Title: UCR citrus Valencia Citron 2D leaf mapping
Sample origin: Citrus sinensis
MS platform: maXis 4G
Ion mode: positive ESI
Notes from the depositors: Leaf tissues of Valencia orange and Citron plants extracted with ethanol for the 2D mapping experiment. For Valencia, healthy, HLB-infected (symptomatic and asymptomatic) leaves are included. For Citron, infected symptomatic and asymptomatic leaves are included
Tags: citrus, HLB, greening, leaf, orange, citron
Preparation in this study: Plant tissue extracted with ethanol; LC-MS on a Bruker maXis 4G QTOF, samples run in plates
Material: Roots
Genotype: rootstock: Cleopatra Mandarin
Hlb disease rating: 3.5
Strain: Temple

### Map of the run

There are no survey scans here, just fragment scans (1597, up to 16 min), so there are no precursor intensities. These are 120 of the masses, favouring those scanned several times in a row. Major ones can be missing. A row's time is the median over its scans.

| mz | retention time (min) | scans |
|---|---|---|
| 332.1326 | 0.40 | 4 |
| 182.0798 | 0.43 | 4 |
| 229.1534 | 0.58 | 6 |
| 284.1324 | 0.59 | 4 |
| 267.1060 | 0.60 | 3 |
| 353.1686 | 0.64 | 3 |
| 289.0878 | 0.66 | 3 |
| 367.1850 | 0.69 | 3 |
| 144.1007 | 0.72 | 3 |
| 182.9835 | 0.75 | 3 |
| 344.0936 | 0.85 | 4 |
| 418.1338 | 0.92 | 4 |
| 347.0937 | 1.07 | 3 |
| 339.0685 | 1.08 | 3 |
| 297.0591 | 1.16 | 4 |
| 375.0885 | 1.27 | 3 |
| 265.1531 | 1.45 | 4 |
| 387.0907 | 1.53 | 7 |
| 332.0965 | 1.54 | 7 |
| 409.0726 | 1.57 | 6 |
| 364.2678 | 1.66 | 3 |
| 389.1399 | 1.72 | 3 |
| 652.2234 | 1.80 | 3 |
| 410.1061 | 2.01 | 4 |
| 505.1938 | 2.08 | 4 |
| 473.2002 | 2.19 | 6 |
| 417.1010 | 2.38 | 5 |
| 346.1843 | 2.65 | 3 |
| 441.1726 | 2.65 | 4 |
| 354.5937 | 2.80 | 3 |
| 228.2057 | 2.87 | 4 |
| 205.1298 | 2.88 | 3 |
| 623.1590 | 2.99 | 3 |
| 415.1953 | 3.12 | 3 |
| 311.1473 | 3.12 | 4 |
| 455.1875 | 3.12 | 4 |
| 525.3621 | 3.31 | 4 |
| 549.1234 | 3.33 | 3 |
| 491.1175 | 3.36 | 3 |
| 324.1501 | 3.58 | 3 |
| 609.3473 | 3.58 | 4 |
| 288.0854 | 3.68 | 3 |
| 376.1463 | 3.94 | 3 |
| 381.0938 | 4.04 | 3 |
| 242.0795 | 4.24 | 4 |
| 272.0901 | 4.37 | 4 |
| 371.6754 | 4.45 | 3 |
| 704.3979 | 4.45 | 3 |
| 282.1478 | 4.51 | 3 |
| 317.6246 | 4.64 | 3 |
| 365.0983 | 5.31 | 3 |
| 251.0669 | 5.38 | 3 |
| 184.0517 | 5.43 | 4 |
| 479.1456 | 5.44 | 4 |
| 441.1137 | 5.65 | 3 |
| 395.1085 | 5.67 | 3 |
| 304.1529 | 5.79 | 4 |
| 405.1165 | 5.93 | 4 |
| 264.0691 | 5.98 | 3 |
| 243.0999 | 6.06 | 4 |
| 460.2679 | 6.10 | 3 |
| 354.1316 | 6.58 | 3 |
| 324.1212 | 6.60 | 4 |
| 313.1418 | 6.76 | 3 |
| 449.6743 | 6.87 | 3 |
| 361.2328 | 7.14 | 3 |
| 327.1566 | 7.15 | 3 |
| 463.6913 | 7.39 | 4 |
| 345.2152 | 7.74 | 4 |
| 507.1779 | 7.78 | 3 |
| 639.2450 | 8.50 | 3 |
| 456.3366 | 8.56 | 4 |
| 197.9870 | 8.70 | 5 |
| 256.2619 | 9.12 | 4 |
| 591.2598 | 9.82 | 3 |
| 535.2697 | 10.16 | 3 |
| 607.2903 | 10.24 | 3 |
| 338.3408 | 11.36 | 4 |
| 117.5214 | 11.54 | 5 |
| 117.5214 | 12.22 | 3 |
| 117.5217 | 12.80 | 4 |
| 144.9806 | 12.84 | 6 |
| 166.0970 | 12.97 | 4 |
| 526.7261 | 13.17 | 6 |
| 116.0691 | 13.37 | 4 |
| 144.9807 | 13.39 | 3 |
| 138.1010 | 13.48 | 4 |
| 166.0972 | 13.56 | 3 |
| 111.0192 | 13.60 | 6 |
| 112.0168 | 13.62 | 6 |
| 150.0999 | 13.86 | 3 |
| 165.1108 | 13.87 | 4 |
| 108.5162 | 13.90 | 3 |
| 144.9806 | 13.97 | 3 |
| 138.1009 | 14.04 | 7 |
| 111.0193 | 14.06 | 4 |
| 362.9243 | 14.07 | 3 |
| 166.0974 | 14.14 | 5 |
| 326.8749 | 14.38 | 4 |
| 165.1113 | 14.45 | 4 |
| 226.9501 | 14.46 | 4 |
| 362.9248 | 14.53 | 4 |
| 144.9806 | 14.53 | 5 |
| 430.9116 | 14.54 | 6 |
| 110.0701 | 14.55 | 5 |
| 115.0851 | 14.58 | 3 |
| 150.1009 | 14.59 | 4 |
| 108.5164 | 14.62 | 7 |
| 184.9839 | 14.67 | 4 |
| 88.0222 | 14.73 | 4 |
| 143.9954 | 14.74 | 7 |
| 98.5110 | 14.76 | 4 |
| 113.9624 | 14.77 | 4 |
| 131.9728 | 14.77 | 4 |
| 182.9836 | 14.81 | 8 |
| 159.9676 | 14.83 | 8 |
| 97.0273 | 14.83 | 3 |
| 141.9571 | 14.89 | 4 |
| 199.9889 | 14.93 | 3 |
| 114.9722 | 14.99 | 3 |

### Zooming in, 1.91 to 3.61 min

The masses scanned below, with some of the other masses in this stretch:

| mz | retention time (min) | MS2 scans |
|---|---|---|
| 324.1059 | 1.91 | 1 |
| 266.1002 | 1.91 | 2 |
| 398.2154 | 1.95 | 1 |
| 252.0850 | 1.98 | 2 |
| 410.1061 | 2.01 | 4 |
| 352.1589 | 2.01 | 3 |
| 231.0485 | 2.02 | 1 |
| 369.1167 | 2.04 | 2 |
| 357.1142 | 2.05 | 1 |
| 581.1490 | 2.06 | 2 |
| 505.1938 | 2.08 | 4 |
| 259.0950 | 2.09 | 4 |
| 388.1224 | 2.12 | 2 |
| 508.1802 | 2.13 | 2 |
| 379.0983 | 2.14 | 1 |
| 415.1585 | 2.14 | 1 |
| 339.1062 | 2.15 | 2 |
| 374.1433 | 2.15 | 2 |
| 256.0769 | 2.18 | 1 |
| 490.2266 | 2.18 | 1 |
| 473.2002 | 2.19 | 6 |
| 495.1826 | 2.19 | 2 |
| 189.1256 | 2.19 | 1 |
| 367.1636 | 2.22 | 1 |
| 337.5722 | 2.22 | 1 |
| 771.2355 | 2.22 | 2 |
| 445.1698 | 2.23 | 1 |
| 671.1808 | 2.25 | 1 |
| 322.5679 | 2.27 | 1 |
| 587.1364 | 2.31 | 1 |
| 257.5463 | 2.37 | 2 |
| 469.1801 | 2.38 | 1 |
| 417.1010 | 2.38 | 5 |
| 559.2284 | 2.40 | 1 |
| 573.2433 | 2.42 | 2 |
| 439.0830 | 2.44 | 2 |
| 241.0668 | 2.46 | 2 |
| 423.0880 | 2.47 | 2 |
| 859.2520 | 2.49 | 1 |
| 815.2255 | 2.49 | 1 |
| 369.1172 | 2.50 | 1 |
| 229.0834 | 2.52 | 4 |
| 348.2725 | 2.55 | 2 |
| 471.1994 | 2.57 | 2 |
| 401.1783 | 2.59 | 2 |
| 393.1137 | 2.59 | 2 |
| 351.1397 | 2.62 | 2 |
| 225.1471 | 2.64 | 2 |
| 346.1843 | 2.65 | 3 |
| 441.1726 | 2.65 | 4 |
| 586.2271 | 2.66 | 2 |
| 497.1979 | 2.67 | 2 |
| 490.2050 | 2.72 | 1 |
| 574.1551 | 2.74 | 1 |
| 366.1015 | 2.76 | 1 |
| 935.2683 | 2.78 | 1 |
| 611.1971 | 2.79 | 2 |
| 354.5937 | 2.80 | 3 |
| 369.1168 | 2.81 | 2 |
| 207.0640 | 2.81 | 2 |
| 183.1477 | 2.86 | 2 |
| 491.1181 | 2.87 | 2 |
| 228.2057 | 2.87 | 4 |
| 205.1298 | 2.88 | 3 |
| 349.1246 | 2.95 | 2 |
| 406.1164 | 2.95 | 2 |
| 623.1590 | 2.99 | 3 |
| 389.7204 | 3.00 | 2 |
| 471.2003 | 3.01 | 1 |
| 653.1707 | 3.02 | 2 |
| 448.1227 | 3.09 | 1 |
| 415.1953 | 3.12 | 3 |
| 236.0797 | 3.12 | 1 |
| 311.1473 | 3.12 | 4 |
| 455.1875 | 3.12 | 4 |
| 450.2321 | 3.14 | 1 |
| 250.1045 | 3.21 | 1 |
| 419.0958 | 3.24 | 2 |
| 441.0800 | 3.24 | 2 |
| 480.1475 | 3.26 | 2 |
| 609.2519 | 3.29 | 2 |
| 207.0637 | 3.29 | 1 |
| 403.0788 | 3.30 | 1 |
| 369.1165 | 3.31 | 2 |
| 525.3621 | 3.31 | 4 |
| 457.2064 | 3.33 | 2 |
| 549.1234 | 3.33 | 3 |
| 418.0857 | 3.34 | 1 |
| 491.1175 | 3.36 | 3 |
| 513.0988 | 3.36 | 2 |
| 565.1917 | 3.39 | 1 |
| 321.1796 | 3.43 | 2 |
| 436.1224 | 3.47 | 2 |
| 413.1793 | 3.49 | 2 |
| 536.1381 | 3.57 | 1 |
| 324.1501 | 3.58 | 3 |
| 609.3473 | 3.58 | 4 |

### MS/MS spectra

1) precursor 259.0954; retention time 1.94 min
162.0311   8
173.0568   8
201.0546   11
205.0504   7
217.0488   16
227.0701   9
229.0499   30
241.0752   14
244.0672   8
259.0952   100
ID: Composition C15H15O4+; not identified further.

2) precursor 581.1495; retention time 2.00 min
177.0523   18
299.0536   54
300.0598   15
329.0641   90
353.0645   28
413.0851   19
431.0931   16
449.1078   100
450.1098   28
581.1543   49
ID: Level 3: C26H28O15 | [M+H]+ | 2''-O-beta-D-Xylopyranosylorientin or isomer | c1(-c2ccc(O)c(O)c2)cc(=O)c2c(O)cc(O)c(C3OC(CO)C(O)C(O)C3OC3OCC(O)C(O)C3O)c2o1. Class: Flavonoids.
Peak formulas, by exact mass:
- 299.0536 = C16H11O6+
- 329.0641 = C17H13O7+
- 353.0645 = C19H13O7+
- 413.0851 = C21H17O9+
- 431.0931 = C21H19O10+
- 449.1078 = C21H21O11+

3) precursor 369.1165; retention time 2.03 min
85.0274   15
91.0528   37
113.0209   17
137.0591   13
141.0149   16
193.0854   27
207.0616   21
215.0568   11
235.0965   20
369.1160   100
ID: Composition C17H21O9+; not identified further. This scan alone may not settle the call.

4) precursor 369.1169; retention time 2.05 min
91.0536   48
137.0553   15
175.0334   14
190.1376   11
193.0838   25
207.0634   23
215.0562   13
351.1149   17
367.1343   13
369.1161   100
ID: Tentative composition C17H21O9+.

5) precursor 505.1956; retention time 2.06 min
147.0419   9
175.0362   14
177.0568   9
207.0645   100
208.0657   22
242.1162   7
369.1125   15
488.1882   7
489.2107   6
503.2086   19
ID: Tentative composition C28H29N2O7+. This scan alone may not settle the call. Confidence 0.81.
Peak formulas, by exact mass:
- 147.0419 = C9H7O2+
- 207.0645 = C11H11O4+
- 242.1162 = C15H16NO2+
- 369.1125 = C27H15NO+•

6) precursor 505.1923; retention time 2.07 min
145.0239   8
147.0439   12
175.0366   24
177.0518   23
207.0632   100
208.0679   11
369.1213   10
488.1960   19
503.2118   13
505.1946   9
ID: Tentative composition C28H29N2O7+. Confidence 0.82.
Peak formulas, by exact mass:
- 145.0239 = C4H5N2O4+
- 147.0439 = C9H7O2+
- 175.0366 = C10H7O3+
- 207.0632 = C11H11O4+
- 369.1213 = C23H17N2O3+
- 505.1946 = C28H29N2O7+ (precursor)

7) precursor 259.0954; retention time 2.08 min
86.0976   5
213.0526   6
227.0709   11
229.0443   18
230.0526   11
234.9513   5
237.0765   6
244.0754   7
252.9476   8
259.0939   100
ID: Precursor loses C2H6O to 213.0526. No confident formula. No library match.

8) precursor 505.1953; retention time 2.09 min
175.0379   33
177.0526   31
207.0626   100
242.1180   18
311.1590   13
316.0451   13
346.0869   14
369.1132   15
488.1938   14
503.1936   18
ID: Tentative composition C28H29N2O7+. This scan alone may not settle the call. Confidence 0.81.
Peak formulas, by exact mass:
- 175.0379 = C10H7O3+
- 177.0526 = C10H9O3+
- 207.0626 = C11H11O4+
- 346.0869 = C17H16NO7+
- 369.1132 = C27H15NO+•
- 488.1938 = C28H28N2O6+•

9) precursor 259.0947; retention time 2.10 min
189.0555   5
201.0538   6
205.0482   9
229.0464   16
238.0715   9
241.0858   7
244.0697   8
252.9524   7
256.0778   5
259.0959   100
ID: Composition C15H15O4+; not identified further.

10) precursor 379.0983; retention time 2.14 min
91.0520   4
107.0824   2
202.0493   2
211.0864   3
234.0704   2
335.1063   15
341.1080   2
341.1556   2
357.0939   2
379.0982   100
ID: C16H20NaO9+; most likely C16H20O9 as [M+Na]+. No structure assigned. This ion alone may not settle the call. Confidence 0.92.
Peak formulas, by exact mass:
- 335.1063 = C15H20NaO7+ (CO2 lost)

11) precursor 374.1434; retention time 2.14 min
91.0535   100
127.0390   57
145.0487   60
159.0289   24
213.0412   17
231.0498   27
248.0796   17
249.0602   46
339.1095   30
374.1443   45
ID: Elutes with scan 10, and together they fit one molecule, C16H20O9, as [M+Na]+ there and [M+NH4]+ here. The ion is then C16H24NO9+.
Ranked candidates for C16H20O9 [M+NH4]+:
- O=C(O)CC(=O)OCC1OC(OCc2ccccc2)C(O)C(O)C1O 0.49
- not listed 0.51
Peak formulas, by exact mass:
- 91.0535 = C7H7+
- 127.0390 = C6H7O3+
- 145.0487 = C6H9O4+
- 231.0498 = C9H11O7+
- 249.0602 = C9H13O8+
- 374.1443 = C16H24NO9+ (precursor)

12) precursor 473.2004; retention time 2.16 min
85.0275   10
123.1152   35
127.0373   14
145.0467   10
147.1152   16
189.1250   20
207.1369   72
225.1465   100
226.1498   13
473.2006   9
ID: C22H33O11+; most likely C22H32O11 as [M+H]+. No structure assigned. Confidence 0.95.
Peak formulas, by exact mass:
- 85.0275 = C4H5O2+
- 123.1152 = C9H15+
- 127.0373 = C6H7O3+
- 147.1152 = C11H15+
- 189.1250 = C13H17O+
- 207.1369 = C13H19O2+
- 225.1465 = C13H21O3+
- 473.2006 = C22H33O11+ (precursor)

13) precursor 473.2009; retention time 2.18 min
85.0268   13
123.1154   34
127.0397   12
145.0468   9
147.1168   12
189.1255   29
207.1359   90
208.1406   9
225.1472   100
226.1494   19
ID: Composition C22H33O11+; not identified further. Confidence 0.99.
Peak formulas, by exact mass:
- 85.0268 = C4H5O2+
- 123.1154 = C9H15+
- 147.1168 = C11H15+
- 189.1255 = C13H17O+
- 207.1359 = C13H19O2+
- 225.1472 = C13H21O3+

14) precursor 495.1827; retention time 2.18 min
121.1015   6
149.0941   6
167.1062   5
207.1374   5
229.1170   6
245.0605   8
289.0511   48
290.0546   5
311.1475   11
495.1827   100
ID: Comes out with scan 12, and the two masses fit one molecule, C22H32O11, as [M+H]+ there and [M+Na]+ here. So this ion is probably C22H32NaO11+.
Peak formulas, by exact mass:
- 121.1015 = C9H13+
- 149.0941 = C10H13O+
- 167.1062 = C10H15O2+
- 207.1374 = C13H19O2+
- 229.1170 = C13H18NaO2+
- 245.0605 = C8H14NaO7+
- 311.1475 = C16H23O6+
- 495.1827 = C22H32NaO11+ (precursor)

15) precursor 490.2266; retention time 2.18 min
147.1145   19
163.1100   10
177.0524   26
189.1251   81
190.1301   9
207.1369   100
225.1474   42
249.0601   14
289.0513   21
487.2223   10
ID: Elutes with scan 12, and the two masses fit one molecule, C22H32O11, as [M+H]+ there and [M+NH4]+ here. So this ion is probably C22H36NO11+.
Peak formulas, by exact mass:
- 163.1100 = C11H15O+
- 177.0524 = C10H9O3+
- 189.1251 = C13H17O+
- 207.1369 = C13H19O2+
- 225.1474 = C13H21O3+
- 249.0601 = C9H13O8+
- 289.0513 = C11H13O9+

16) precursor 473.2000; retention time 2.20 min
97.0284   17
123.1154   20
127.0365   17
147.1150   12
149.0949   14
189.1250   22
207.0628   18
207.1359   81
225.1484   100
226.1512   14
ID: C22H33O11+; most likely C22H32O11 as [M+H]+. No structure assigned. Confidence 0.91.
Peak formulas, by exact mass:
- 97.0284 = C5H5O2+
- 123.1154 = C9H15+
- 147.1150 = C11H15+
- 149.0949 = C10H13O+
- 189.1250 = C13H17O+
- 207.0628 = C11H11O4+
- 207.1359 = C13H19O2+
- 225.1484 = C13H21O3+

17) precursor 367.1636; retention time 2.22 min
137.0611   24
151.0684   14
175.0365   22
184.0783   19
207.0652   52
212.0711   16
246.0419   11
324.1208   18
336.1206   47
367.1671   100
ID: Precursor loses CH5N to 336.1206. No confident formula. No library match.

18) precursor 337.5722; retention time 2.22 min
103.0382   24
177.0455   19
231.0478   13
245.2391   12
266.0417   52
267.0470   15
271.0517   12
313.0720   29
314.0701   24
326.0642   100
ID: Small ions: 103.0382 C4H7O3+. No confident formula. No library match.

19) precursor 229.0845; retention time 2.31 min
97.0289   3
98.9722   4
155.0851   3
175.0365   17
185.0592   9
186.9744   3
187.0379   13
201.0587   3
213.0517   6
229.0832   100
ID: Composition C14H13O3+; not identified further. Confidence 0.98. Class: Coumarins and derivatives.
Ranked candidates:
- Marmesin, CC(C)(O)C1Cc2cc3ccc(=O)oc3cc2O1 as [M+H-H2O]+ 0.09
- O=c1oc2ccccc2c2c1C1CCCC1O2 as [M+H]+ 0.06
- angenomalin, C=C(C)C1Cc2c(ccc3ccc(=O)oc23)O1 as [M+H]+ 0.05
- 2-prop-1-en-2-yl-2,3-dihydrofuro[2,3-g]chromen-6-one, C=C(C)C1Cc2cc3oc(=O)ccc3cc2O1 as [M+H]+ 0.05
- not listed 0.75
Peak formulas, by exact mass:
- 155.0851 = C12H11+ (C2H2O3 lost)
- 175.0365 = C10H7O3+ (C4H6 lost)
- 185.0592 = C12H9O2+ (C2H4O lost)
- 187.0379 = C11H7O3+ (C3H6 lost)
- 213.0517 = C13H9O3+ (CH4 lost)
- 229.0832 = C14H13O3+ (precursor)

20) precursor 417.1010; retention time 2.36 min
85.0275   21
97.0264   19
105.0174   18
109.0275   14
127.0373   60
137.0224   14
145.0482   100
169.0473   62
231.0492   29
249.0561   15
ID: C17H21O12+; most likely C17H20O12 as [M+H]+. No structure assigned. Confidence 0.98.
Peak formulas, by exact mass:
- 85.0275 = C4H5O2+
- 105.0174 = C3H5O4+
- 109.0275 = C6H5O2+
- 127.0373 = C6H7O3+
- 137.0224 = C7H5O3+
- 145.0482 = C6H9O4+
- 169.0473 = C8H9O4+
- 231.0492 = C9H11O7+

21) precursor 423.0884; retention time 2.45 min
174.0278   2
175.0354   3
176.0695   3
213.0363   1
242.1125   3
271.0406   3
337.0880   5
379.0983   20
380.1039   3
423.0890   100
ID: C17H20NaO11+; most likely C17H20O11 as [M+Na]+. No structure assigned. Confidence 0.94.
Peak formulas, by exact mass:
- 175.0354 = C8H8NaO3+
- 242.1125 = C12H18O5+•
- 271.0406 = C9H12NaO8+
- 337.0880 = C14H18NaO8+ (C3H2O3 lost)
- 379.0983 = C16H20NaO9+ (CO2 lost)
- 423.0890 = C17H20NaO11+ (precursor)

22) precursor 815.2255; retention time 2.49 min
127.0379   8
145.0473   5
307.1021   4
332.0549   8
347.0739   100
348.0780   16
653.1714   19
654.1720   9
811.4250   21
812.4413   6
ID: C35H43O22+; most likely C35H42O22 as [M+H]+. No structure assigned. Confidence 0.92.
Ranked candidates for C35H42O22 [M+H]+:
- COc1cc(-c2oc3c(OC)c(O)cc(O)c3c(=O)c2OC2OC(COC(=O)CC(C)(O)CC(=O)OC3OC(CO)C(O)C(O)C3O)C(O)C(O)C2O)ccc1O 0.16
- not listed 0.84
Peak formulas, by exact mass:
- 127.0379 = C6H7O3+
- 145.0473 = C6H9O4+
- 347.0739 = C17H15O8+

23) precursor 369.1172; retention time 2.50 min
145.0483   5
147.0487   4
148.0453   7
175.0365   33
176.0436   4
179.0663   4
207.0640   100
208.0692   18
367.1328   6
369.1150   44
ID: C17H21O9+; most likely C17H20O9 as [M+H]+. No structure assigned. Confidence 0.93.
Peak formulas, by exact mass:
- 145.0483 = C6H9O4+
- 175.0365 = C10H7O3+
- 207.0640 = C11H11O4+
- 369.1150 = C17H21O9+ (precursor)

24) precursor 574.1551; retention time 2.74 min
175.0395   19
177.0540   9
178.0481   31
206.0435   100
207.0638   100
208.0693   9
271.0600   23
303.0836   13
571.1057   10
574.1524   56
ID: Tentative composition C27H28NO13+. Confidence 0.51.
Peak formulas, by exact mass:
- 177.0540 = C10H9O3+
- 178.0481 = C9H8NO3+
- 206.0435 = C10H8NO4+
- 207.0638 = C11H11O4+
- 303.0836 = C16H15O6+
- 574.1524 = C27H28NO13+ (precursor)

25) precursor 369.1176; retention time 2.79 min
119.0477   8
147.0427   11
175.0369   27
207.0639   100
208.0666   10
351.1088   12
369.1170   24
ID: Composition C17H21O9+; not identified further. Confidence 1.00. Class: Cinnamic acids and derivatives.
Peak formulas, by exact mass:
- 119.0477 = C8H7O+
- 147.0427 = C9H7O2+
- 175.0369 = C10H7O3+
- 207.0639 = C11H11O4+
- 369.1170 = C17H21O9+ (precursor)

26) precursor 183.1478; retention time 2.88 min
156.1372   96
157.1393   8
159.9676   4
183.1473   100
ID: C10H19N2O+; most likely C10H18N2O as [M+H]+. No structure assigned. Confidence 0.99.
Peak formulas, by exact mass:
- 156.1372 = C9H18NO+ (HCN lost)
- 183.1473 = C10H19N2O+ (precursor)

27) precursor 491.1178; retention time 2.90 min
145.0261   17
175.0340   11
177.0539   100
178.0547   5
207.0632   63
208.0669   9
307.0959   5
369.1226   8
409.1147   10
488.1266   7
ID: Tentative composition C23H23O12+. This scan alone may not settle the call. Confidence 0.75.
Peak formulas, by exact mass:
- 145.0261 = C9H5O2+
- 177.0539 = C10H9O3+
- 207.0632 = C11H11O4+
- 307.0959 = C19H15O4+

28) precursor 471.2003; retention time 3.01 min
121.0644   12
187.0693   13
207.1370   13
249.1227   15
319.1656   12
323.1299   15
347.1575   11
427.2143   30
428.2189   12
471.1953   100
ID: Small ions: 121.0644 C8H9O+. No confident formula. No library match.

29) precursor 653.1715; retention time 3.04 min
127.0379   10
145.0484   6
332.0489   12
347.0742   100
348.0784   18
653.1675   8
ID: Composition C29H33O17+; not identified further. Confidence 1.00.
Peak formulas, by exact mass:
- 127.0379 = C6H7O3+
- 145.0484 = C6H9O4+
- 332.0489 = C16H12O8+•
- 347.0742 = C17H15O8+
- 653.1675 = C29H33O17+ (precursor)

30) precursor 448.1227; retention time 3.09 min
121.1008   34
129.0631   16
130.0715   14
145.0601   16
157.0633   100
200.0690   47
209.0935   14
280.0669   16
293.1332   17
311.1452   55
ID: Small ions: 121.1008 C9H13+. No confident formula. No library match.

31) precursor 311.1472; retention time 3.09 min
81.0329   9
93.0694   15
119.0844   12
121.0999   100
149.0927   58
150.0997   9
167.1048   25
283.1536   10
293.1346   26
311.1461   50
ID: Composition C16H23O6+; not identified further. Confidence 1.00.
Peak formulas, by exact mass:
- 81.0329 = C5H5O+
- 93.0694 = C7H9+
- 119.0844 = C9H11+
- 121.0999 = C9H13+
- 167.1048 = C10H15O2+
- 283.1536 = C15H23O5+ (CO lost)
- 293.1346 = C16H21O5+ (H2O lost)
- 311.1461 = C16H23O6+ (precursor)

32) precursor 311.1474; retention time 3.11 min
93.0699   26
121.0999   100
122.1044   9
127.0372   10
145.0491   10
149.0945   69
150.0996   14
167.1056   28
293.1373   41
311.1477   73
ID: Composition C16H23O6+; not identified further. Confidence 1.00.
Peak formulas, by exact mass:
- 93.0699 = C7H9+
- 121.0999 = C9H13+
- 127.0372 = C6H7O3+
- 145.0491 = C6H9O4+
- 149.0945 = C10H13O+
- 167.1056 = C10H15O2+
- 293.1373 = C16H21O5+ (H2O lost)
- 311.1477 = C16H23O6+ (precursor)

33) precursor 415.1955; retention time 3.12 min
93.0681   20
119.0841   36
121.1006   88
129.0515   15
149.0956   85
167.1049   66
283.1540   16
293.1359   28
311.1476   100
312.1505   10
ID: Composition C20H31O9+; not identified further. Confidence 0.99.
Peak formulas, by exact mass:
- 93.0681 = C7H9+
- 119.0841 = C9H11+
- 121.1006 = C9H13+
- 149.0956 = C10H13O+
- 167.1049 = C10H15O2+
- 283.1540 = C15H23O5+
- 293.1359 = C16H21O5+
- 311.1476 = C16H23O6+

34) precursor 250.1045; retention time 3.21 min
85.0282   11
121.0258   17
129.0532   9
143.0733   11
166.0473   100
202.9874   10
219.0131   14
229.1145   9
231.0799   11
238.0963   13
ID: Small ions: 85.0282 C4H5O2+. No confident formula. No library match.

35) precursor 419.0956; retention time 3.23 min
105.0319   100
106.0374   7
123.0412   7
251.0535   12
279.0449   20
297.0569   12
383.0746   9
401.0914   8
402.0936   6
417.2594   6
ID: Composition C20H19O10+; not identified further. Confidence 0.99. Class: Organooxygen compounds.
Peak formulas, by exact mass:
- 105.0319 = C7H5O+
- 251.0535 = C12H11O6+
- 297.0569 = C13H13O8+
- 383.0746 = C20H15O8+ (2 H2O lost)

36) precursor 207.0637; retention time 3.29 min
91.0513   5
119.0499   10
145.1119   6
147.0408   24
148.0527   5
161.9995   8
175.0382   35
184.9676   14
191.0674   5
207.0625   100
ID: Composition C11H11O4+; not identified further. This scan alone may not settle the call.

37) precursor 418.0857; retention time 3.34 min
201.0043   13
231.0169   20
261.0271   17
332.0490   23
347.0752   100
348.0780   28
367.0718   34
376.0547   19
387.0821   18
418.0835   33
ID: Candidate ion formulas, none certain: C19H20N3O4S2+ 0.40. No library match.

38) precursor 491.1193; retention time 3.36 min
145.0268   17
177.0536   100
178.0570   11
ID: Composition C23H23O12+; not identified further. Confidence 0.98. Class: Cinnamic acids and derivatives.
Peak formulas, by exact mass:
- 145.0268 = C9H5O2+
- 177.0536 = C10H9O3+

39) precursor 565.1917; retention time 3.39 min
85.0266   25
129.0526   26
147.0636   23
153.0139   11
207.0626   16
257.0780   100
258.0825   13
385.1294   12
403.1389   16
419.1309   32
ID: C27H33O13+; most likely C27H32O13 as [M+H]+. No structure assigned. Confidence 0.94. Class: Flavonoids.
Ranked candidates for C27H32O13 [M+H]+:
- Pinocembrin 7-rhamnosylglucoside, CC1OC(OC2C(Oc3cc(O)c4c(c3)OC(c3ccccc3)CC4=O)OC(CO)C(O)C2O)C(O)C(O)C1O 0.10
- CC1OC(OCC2OC(Oc3cc(O)c4c(c3)OC(c3ccccc3)CC4=O)C(O)C(O)C2O)C(O)C(O)C1O 0.08
- not listed 0.82
Peak formulas, by exact mass:
- 85.0266 = C4H5O2+
- 129.0526 = C6H9O3+
- 147.0636 = C6H11O4+
- 207.0626 = C11H11O4+
- 257.0780 = C15H13O4+
- 385.1294 = C14H25O12+
- 419.1309 = C21H23O9+

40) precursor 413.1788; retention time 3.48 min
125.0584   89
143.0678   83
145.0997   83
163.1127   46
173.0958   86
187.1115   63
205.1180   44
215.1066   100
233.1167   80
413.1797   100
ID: Composition C20H29O9+; not identified further. Confidence 1.00.
Peak formulas, by exact mass:
- 125.0584 = C7H9O2+
- 145.0997 = C11H13+
- 173.0958 = C12H13O+
- 187.1115 = C13H15O+
- 215.1066 = C14H15O2+
- 233.1167 = C14H17O3+
- 413.1797 = C20H29O9+ (precursor)

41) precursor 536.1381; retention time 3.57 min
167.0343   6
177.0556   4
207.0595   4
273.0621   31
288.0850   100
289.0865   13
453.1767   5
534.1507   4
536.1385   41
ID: C24H26NO13+; most likely C24H25NO13 as [M+H]+. No structure assigned. Confidence 0.91.
Peak formulas, by exact mass:
- 273.0621 = C14H11NO5+•
- 288.0850 = C15H14NO5+
- 536.1385 = C24H26NO13+ (precursor)

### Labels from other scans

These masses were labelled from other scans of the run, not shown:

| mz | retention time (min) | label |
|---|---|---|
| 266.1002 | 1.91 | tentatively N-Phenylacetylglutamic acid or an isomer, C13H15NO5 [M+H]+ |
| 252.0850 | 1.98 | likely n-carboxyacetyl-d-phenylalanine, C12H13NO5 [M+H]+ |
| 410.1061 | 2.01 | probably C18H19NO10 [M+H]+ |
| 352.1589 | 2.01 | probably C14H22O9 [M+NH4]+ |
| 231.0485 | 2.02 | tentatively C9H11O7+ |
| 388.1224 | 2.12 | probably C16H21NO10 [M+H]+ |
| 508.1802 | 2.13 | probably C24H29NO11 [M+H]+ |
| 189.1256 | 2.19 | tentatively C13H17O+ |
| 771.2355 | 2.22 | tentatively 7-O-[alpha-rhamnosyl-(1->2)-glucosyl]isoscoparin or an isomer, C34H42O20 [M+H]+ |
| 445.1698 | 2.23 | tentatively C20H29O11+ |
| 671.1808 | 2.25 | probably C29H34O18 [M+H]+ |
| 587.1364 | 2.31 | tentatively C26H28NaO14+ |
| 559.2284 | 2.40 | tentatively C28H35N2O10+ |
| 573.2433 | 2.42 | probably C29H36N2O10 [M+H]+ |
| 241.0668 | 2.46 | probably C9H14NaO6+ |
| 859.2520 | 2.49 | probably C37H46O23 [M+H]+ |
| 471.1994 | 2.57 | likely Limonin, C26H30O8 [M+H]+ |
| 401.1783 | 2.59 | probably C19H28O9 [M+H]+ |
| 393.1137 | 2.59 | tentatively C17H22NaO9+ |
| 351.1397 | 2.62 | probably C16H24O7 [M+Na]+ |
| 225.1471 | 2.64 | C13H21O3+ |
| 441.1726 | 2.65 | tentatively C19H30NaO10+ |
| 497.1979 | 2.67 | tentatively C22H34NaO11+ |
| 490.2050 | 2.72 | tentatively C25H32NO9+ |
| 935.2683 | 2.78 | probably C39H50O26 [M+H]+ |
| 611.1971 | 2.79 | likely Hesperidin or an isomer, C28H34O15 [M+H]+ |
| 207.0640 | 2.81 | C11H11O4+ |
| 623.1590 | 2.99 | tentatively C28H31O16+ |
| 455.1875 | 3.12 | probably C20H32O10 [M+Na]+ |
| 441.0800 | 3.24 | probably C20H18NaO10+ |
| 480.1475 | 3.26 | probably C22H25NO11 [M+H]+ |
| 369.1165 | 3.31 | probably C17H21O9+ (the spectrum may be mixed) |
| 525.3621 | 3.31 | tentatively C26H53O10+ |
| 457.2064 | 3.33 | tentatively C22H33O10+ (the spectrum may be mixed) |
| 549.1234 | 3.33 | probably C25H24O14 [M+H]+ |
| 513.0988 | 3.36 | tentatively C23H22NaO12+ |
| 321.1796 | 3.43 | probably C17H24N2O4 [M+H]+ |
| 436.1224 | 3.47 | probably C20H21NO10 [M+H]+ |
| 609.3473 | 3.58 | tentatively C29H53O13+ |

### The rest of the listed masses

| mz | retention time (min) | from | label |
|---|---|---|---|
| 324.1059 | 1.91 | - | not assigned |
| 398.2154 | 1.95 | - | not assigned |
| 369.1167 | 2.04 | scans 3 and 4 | probably C17H21O9+ |
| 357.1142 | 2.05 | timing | probably [M+Na]+ of the molecule that gives 352.1589 (C14H22O9) |
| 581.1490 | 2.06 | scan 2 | tentatively 2''-O-beta-D-Xylopyranosylorientin or an isomer, C26H28O15 [M+H]+ |
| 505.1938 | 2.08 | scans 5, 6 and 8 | tentatively C28H29N2O7+ |
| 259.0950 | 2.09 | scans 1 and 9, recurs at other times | probably C15H15O4+ (perhaps background, or a peak's tail) |
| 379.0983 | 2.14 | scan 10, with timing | probably [M+Na]+ of the molecule that gives 374.1433 (C16H20O9) |
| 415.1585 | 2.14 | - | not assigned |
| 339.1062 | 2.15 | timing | probably [M+H-H2O]+ of the molecule that gives 374.1433 (C16H20O9) |
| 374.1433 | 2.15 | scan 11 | probably C16H20O9 [M+NH4]+ |
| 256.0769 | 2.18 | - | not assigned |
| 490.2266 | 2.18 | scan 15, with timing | probably [M+NH4]+ of the molecule that gives 473.2002 (C22H32O11) |
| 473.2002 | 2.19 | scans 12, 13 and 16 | probably C22H32O11 [M+H]+ |
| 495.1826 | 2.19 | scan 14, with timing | probably [M+Na]+ of the molecule that gives 473.2002 (C22H32O11) |
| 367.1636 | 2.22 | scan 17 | not assigned |
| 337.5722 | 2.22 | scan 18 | not assigned |
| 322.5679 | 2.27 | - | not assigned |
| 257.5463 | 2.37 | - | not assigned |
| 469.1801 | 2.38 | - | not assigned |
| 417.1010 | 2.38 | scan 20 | probably C17H20O12 [M+H]+ |
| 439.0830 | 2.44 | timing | probably [M+Na]+ of the molecule that gives 417.1010 (C17H20O12) |
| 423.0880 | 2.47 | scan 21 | probably C17H20O11 [M+Na]+ |
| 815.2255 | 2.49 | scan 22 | probably C35H42O22 [M+H]+ |
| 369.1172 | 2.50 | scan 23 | probably C17H20O9 [M+H]+ |
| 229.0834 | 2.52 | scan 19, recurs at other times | C14H13O3+ (perhaps background, or a peak's tail) |
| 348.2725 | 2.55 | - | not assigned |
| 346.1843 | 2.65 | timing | probably [M+NH4]+ of the molecule that gives 351.1397 (C16H24O7) |
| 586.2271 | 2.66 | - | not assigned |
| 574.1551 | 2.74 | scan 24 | tentatively C27H28NO13+ |
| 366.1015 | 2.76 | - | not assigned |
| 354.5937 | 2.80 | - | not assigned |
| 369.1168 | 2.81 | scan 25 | C17H21O9+ |
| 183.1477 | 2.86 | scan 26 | probably C10H18N2O [M+H]+ |
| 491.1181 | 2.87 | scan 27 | tentatively C23H23O12+ |
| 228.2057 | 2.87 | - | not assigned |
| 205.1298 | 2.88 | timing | probably [M+Na]+ of the molecule that gives 183.1477 (C10H18N2O) |
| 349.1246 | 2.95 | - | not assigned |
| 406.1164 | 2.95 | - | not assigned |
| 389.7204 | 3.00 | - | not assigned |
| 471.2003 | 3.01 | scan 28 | not assigned |
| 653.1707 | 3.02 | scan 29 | C29H33O17+ |
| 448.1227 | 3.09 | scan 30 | not assigned |
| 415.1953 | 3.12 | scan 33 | C20H31O9+ |
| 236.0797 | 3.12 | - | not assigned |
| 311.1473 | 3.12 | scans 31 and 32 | C16H23O6+ |
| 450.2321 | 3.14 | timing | probably [M+NH4]+ of the molecule that gives 455.1875 (C20H32O10) |
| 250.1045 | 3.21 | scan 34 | not assigned |
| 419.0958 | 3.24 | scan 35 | C20H19O10+ |
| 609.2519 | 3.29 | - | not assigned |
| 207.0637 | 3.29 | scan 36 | probably C11H11O4+ |
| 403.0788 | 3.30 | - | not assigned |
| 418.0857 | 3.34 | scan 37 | not assigned |
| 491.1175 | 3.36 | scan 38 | C23H23O12+ |
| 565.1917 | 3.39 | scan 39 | probably C27H32O13 [M+H]+ |
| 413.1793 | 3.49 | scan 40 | C20H29O9+ |
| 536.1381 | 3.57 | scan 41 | probably C24H25NO13 [M+H]+ |
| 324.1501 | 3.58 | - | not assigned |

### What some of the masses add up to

- At 2.01 min, 2 masses probably come from one molecule, C14H22O9: 352.1589 [M+NH4]+ and 357.1142 [M+Na]+.
- At 2.15 min, 3 masses probably come from one molecule, C16H20O9: 374.1433 [M+NH4]+, 379.0983 [M+Na]+ and 339.1062 [M+H-H2O]+.
- At 2.19 min, 3 masses probably come from one molecule, C22H32O11: 473.2002 [M+H]+, 495.1826 [M+Na]+ and 490.2266 [M+NH4]+.
- At 2.38 min, 2 masses probably come from one molecule, C17H20O12: 417.1010 [M+H]+ and 439.0830 [M+Na]+.
- At 2.62 min, 2 masses probably come from one molecule, C16H24O7: 351.1397 [M+Na]+ and 346.1843 [M+NH4]+.
- At 2.86 min, 2 masses probably come from one molecule, C10H18N2O: 183.1477 [M+H]+ and 205.1298 [M+Na]+.
- At 3.12 min, 2 masses probably come from one molecule, C20H32O10: 455.1875 [M+Na]+ and 450.2321 [M+NH4]+.